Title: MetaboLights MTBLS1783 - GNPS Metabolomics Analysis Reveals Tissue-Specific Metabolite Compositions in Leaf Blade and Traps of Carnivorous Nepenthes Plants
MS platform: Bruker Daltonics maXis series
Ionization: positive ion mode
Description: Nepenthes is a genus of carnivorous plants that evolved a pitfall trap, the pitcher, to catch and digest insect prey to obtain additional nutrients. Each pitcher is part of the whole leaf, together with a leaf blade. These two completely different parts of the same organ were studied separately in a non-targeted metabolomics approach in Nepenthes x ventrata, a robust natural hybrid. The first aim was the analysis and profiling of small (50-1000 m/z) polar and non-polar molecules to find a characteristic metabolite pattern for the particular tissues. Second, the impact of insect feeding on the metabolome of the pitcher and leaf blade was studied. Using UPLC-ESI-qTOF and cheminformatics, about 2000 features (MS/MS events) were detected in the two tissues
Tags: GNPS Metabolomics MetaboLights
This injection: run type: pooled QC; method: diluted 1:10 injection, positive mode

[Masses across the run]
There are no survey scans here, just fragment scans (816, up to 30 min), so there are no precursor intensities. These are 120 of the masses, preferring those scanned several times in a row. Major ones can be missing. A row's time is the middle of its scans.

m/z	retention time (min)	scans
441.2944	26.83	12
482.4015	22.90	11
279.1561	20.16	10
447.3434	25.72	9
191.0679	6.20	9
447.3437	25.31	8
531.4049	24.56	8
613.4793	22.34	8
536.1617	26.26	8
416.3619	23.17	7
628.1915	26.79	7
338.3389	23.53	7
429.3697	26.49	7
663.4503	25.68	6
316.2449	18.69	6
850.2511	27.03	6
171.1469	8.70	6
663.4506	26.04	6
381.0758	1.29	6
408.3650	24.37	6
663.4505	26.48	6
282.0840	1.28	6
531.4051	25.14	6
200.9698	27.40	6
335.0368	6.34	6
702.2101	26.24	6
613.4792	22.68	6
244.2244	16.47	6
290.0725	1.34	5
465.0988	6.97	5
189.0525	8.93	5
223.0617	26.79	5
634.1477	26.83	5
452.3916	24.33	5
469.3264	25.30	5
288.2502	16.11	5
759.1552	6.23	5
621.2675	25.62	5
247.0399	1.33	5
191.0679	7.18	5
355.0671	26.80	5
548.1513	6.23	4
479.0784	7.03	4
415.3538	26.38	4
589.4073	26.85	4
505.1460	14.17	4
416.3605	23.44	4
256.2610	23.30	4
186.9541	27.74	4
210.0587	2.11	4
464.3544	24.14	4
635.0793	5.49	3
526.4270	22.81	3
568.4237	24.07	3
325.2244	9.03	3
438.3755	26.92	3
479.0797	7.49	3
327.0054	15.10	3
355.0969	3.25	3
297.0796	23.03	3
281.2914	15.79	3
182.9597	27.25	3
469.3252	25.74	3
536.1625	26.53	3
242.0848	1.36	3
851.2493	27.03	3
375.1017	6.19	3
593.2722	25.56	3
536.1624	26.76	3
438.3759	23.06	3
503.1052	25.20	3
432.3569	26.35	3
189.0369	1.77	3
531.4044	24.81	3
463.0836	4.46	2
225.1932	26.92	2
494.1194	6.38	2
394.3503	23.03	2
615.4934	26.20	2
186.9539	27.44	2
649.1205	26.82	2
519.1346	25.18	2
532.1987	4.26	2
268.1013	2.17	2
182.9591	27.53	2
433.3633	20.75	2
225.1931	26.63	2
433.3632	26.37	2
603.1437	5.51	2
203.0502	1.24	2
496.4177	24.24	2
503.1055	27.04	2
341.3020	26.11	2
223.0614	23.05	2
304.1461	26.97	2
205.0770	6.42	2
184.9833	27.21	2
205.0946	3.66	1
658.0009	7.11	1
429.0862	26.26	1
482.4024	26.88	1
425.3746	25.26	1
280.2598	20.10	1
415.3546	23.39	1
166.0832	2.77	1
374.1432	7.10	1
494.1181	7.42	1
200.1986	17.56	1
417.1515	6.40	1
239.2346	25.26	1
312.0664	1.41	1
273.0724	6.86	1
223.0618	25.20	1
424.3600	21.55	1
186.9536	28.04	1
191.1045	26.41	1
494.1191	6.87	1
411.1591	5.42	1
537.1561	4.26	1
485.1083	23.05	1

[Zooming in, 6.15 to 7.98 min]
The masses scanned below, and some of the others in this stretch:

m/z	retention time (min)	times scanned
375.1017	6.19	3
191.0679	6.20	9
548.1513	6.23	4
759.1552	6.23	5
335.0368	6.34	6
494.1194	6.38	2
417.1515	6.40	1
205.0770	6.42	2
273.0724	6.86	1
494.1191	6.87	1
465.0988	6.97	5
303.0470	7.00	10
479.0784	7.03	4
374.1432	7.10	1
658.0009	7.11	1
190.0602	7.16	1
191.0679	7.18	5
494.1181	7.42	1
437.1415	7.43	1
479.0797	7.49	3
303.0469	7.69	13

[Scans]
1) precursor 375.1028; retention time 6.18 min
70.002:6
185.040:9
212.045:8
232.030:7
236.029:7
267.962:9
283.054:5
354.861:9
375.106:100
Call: Ion formula probably C18H16N4NaO4+. This scan alone may not settle the call.
Peak formulas, by exact mass: 212.045: C11H6N3O2+ (C7H10NNaO2 lost) | 283.054: C12H10N3NaO4+• | 375.106: C18H16N4NaO4+ (precursor)

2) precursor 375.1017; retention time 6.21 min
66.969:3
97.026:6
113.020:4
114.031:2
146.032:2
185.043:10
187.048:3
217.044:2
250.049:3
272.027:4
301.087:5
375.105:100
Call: Ion formula probably C18H16N4NaO4+. This scan alone may not settle the call.
Peak formulas, by exact mass: 97.026: C3H6NaO2+ | 113.020: C3H6NaO3+ | 114.031: C6H5NNa+ | 146.032: C5H5N3NaO+ | 185.043: C7H6N4NaO+ (C11H10O3 lost) | 250.049: C15H8NO3+ (C3H8N3NaO lost) | 375.105: C18H16N4NaO4+ (precursor)

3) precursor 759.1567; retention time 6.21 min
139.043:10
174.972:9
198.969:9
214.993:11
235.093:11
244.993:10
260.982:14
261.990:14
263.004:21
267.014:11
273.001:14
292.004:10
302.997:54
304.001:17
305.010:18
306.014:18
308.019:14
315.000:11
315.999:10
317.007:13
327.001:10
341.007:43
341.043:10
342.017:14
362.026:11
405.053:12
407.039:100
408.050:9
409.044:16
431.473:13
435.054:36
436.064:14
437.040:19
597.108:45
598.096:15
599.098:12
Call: Mass differences fit C6H10O5 to 597.108, C12H20O10 to 435.054.

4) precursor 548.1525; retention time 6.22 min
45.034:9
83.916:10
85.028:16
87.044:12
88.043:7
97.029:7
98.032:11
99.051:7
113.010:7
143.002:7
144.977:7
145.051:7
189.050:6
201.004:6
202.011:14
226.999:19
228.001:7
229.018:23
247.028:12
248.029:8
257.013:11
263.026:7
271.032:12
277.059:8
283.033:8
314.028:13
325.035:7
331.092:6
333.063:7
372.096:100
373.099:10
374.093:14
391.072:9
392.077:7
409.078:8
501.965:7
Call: Fragments with one fitting formula: 87.044 C4H7O2+, 85.028 C4H5O2+, 45.034 C2H5O+.

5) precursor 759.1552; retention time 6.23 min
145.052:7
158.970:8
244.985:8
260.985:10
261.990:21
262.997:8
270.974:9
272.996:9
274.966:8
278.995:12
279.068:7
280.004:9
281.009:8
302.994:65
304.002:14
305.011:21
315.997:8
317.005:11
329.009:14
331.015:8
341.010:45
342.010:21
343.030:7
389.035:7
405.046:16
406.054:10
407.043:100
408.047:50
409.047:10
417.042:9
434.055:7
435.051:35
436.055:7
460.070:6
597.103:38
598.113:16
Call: Mass differences fit C6H10O5 to 597.103, C12H20O10 to 435.051.

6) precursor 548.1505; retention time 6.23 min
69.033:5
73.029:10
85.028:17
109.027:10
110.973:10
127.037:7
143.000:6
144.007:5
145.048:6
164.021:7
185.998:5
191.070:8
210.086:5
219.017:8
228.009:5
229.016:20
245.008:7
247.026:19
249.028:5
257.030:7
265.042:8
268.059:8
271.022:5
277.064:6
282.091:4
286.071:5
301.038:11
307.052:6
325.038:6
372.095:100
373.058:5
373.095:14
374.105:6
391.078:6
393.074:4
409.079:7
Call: Fragments with one fitting formula: 85.028 C4H5O2+, 73.029 C3H5O2+.

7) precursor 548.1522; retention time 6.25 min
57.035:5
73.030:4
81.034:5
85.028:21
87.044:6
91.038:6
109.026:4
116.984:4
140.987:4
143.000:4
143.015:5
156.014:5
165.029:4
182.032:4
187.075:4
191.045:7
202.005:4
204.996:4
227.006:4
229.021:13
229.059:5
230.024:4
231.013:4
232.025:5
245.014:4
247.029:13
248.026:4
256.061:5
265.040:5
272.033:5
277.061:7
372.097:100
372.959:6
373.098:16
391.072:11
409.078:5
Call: Fragments with one fitting formula: 91.038 C3H7O3+, 87.044 C4H7O2+, 85.028 C4H5O2+.

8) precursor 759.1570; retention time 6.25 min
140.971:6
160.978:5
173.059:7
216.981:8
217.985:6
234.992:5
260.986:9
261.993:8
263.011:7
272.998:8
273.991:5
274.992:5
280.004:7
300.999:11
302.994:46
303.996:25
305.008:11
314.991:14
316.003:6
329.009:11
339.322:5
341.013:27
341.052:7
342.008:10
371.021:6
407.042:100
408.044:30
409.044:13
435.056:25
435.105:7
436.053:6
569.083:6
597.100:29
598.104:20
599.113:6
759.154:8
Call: Mass differences fit C12H20O10 to 435.056. Candidate ion formulas, none certain: C24H40O25P+, score 0.11.

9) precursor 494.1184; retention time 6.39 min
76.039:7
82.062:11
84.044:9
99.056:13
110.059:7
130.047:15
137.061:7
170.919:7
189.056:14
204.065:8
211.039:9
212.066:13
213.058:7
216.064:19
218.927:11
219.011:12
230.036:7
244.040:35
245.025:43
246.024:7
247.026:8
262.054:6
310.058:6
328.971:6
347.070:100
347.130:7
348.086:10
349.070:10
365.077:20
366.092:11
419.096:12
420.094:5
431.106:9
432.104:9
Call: C21H24N3O9S+; most likely C21H23N3O9S as [M+H]+. No structure assigned. Likely class: Carboxylic acids and derivatives.
Possible structures for C21H23N3O9S [M+H]+ (probability): 50% CC1=C(SCC(NC(=O)CCC(N)C(=O)O)C(=O)NCC(=O)O)C(=O)c2c(O)cccc2C1=O | 50% something else
Peak formulas, by exact mass: 76.039: C2H6NO2+ | 84.044: C4H6NO+ | 110.059: C6H8NO+ | 204.065: C11H10NO3+ | 212.066: C8H10N3O4+ | 213.058: C10H13O3S+ | 219.011: C11H7O3S+ | 230.036: C11H8N3OS+ | 246.024: C8H8NO8+ | 347.070: C16H15N2O5S+ (C5H9NO4 lost) | 347.130: C19H23O4S+ (C2HN3O5 lost) | 431.106: C20H19N2O9+ (CH5NS lost)

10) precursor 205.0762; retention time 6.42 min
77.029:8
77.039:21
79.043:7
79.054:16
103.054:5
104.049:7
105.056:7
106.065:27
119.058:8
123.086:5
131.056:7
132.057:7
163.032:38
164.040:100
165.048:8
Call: Fragments with one fitting formula: 103.054 C8H7+.

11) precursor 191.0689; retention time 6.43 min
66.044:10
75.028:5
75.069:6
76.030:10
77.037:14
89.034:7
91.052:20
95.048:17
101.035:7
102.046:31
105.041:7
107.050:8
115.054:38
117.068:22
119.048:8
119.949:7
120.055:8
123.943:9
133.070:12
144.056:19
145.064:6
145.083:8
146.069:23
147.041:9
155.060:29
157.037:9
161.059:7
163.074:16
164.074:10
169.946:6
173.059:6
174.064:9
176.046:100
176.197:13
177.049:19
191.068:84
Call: Ion formula probably C11H11O3+. This scan alone may not settle the call.
Peak formulas, by exact mass: 95.048: C6H7O+ (C5H4O2 lost) | 102.046: C8H6+• | 107.050: C7H7O+ (C4H4O2 lost) | 115.054: C9H7+ (C2H4O3 lost) | 119.048: C8H7O+ (C3H4O2 lost) | 144.056: C10H8O+• | 145.064: C10H9O+ (CH2O2 lost) | 161.059: C10H9O2+ (CH2O lost) | 163.074: C10H11O2+ (CO lost) | 173.059: C11H9O2+ (H2O lost) | 176.046: C10H8O3+• | 191.068: C11H11O3+ (precursor)

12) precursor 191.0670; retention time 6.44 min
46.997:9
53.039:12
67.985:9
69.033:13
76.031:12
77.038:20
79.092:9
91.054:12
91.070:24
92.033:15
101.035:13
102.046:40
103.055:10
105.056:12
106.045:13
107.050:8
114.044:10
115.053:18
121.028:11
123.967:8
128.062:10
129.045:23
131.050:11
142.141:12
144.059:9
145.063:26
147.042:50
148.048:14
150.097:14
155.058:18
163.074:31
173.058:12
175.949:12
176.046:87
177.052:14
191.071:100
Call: Fragments with one fitting formula: 53.039 C4H5+.

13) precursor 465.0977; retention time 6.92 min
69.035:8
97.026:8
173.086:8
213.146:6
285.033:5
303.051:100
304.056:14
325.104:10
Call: Ion formula probably C21H21O12+. Likely class: Flavonoids.
Possible structures for C21H21O12 [M]+ (probability): 18% Delphinidin 3-galactoside, OCC1OC(Oc2cc3c(O)cc(O)cc3[o+]c2-c2cc(O)c(O)c(O)c2)C(O)C(O)C1O | 82% something else
Peak formulas, by exact mass: 69.035: C4H5O+ | 303.051: C15H11O7+ (C6H10O5 lost)

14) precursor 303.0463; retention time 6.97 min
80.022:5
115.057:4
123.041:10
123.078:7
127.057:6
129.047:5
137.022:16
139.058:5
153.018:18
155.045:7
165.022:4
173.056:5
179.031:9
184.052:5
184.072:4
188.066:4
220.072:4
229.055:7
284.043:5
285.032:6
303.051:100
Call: Ion formula C15H11O7+; adduct and structure open. May be an in-source fragment.

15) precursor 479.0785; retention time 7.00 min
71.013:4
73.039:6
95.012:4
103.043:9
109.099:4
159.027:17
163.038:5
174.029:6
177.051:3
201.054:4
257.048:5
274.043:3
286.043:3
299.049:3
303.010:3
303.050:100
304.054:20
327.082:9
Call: [M+H]+ of C21H18O13; a weak lead is Quercetin-3-O-glucuronide, O=C(O)C1OC(Oc2c(-c3ccc(O)c(O)c3)oc3cc(O)cc(O)c3c2=O)C(O)C(O)C1O or something close to it. Likely class: Flavonoids.
Peak formulas, by exact mass: 95.012: C5H3O2+ | 159.027: C6H7O5+ | 163.038: C9H7O3+ | 201.054: C12H9O3+ | 303.050: C15H11O7+ (C6H8O6 lost)

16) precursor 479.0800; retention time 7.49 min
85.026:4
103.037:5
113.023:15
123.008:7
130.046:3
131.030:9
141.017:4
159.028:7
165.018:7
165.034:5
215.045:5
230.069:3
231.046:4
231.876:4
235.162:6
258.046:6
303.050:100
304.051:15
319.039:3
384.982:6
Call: [M+H]+ of C21H18O13; a weak lead is Quercetin-3-O-glucuronide, O=C(O)C1OC(Oc2c(-c3ccc(O)c(O)c3)oc3cc(O)cc(O)c3c2=O)C(O)C(O)C1O or something close to it. This scan alone may not settle the call.
Possible structures for C21H18O13 [M+H]+ (probability): 20% Quercetin-3-O-glucuronide, O=C(O)C1OC(Oc2c(-c3ccc(O)c(O)c3)oc3cc(O)cc(O)c3c2=O)C(O)C(O)C1O | 3% O=C(O)C1OC(Oc2c(-c3cc(O)cc(O)c3)oc3cc(O)cc(O)c3c2=O)C(O)C(O)C1O (in silico) | 77% something else
Peak formulas, by exact mass: 113.023: C5H5O3+ | 141.017: C6H5O4+ | 159.028: C6H7O5+ | 165.018: C8H5O4+ | 303.050: C15H11O7+ (C6H8O6 lost)

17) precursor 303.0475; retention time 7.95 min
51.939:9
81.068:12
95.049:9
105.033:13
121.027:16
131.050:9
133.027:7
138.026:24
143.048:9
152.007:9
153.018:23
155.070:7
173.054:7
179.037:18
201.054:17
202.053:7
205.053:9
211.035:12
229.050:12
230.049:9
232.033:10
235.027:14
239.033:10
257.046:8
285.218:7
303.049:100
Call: Ion formula C15H11O7+; adduct and structure open.

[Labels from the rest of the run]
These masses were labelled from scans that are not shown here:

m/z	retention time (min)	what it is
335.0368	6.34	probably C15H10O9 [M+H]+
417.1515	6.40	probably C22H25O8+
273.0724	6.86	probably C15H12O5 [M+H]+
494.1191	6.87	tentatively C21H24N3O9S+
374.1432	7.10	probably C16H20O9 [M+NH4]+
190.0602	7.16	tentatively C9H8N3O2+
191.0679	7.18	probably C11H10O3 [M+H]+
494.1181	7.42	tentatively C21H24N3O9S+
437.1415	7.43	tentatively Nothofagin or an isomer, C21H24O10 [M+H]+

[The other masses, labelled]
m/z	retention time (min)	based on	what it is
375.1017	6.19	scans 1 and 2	tentatively C18H16N4NaO4+
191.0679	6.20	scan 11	tentatively C11H11O3+
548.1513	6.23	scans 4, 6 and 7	no label
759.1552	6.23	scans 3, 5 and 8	no label
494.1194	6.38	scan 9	probably C21H23N3O9S [M+H]+
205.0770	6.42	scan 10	no label
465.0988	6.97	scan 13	tentatively C21H21O12+
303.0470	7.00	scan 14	probably C15H11O7+
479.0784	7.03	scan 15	tentatively Quercetin-3-O-glucuronide or an isomer, C21H18O13 [M+H]+
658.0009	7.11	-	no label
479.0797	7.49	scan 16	tentatively Quercetin-3-O-glucuronide or an isomer, C21H18O13 [M+H]+
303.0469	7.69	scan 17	probably C15H11O7+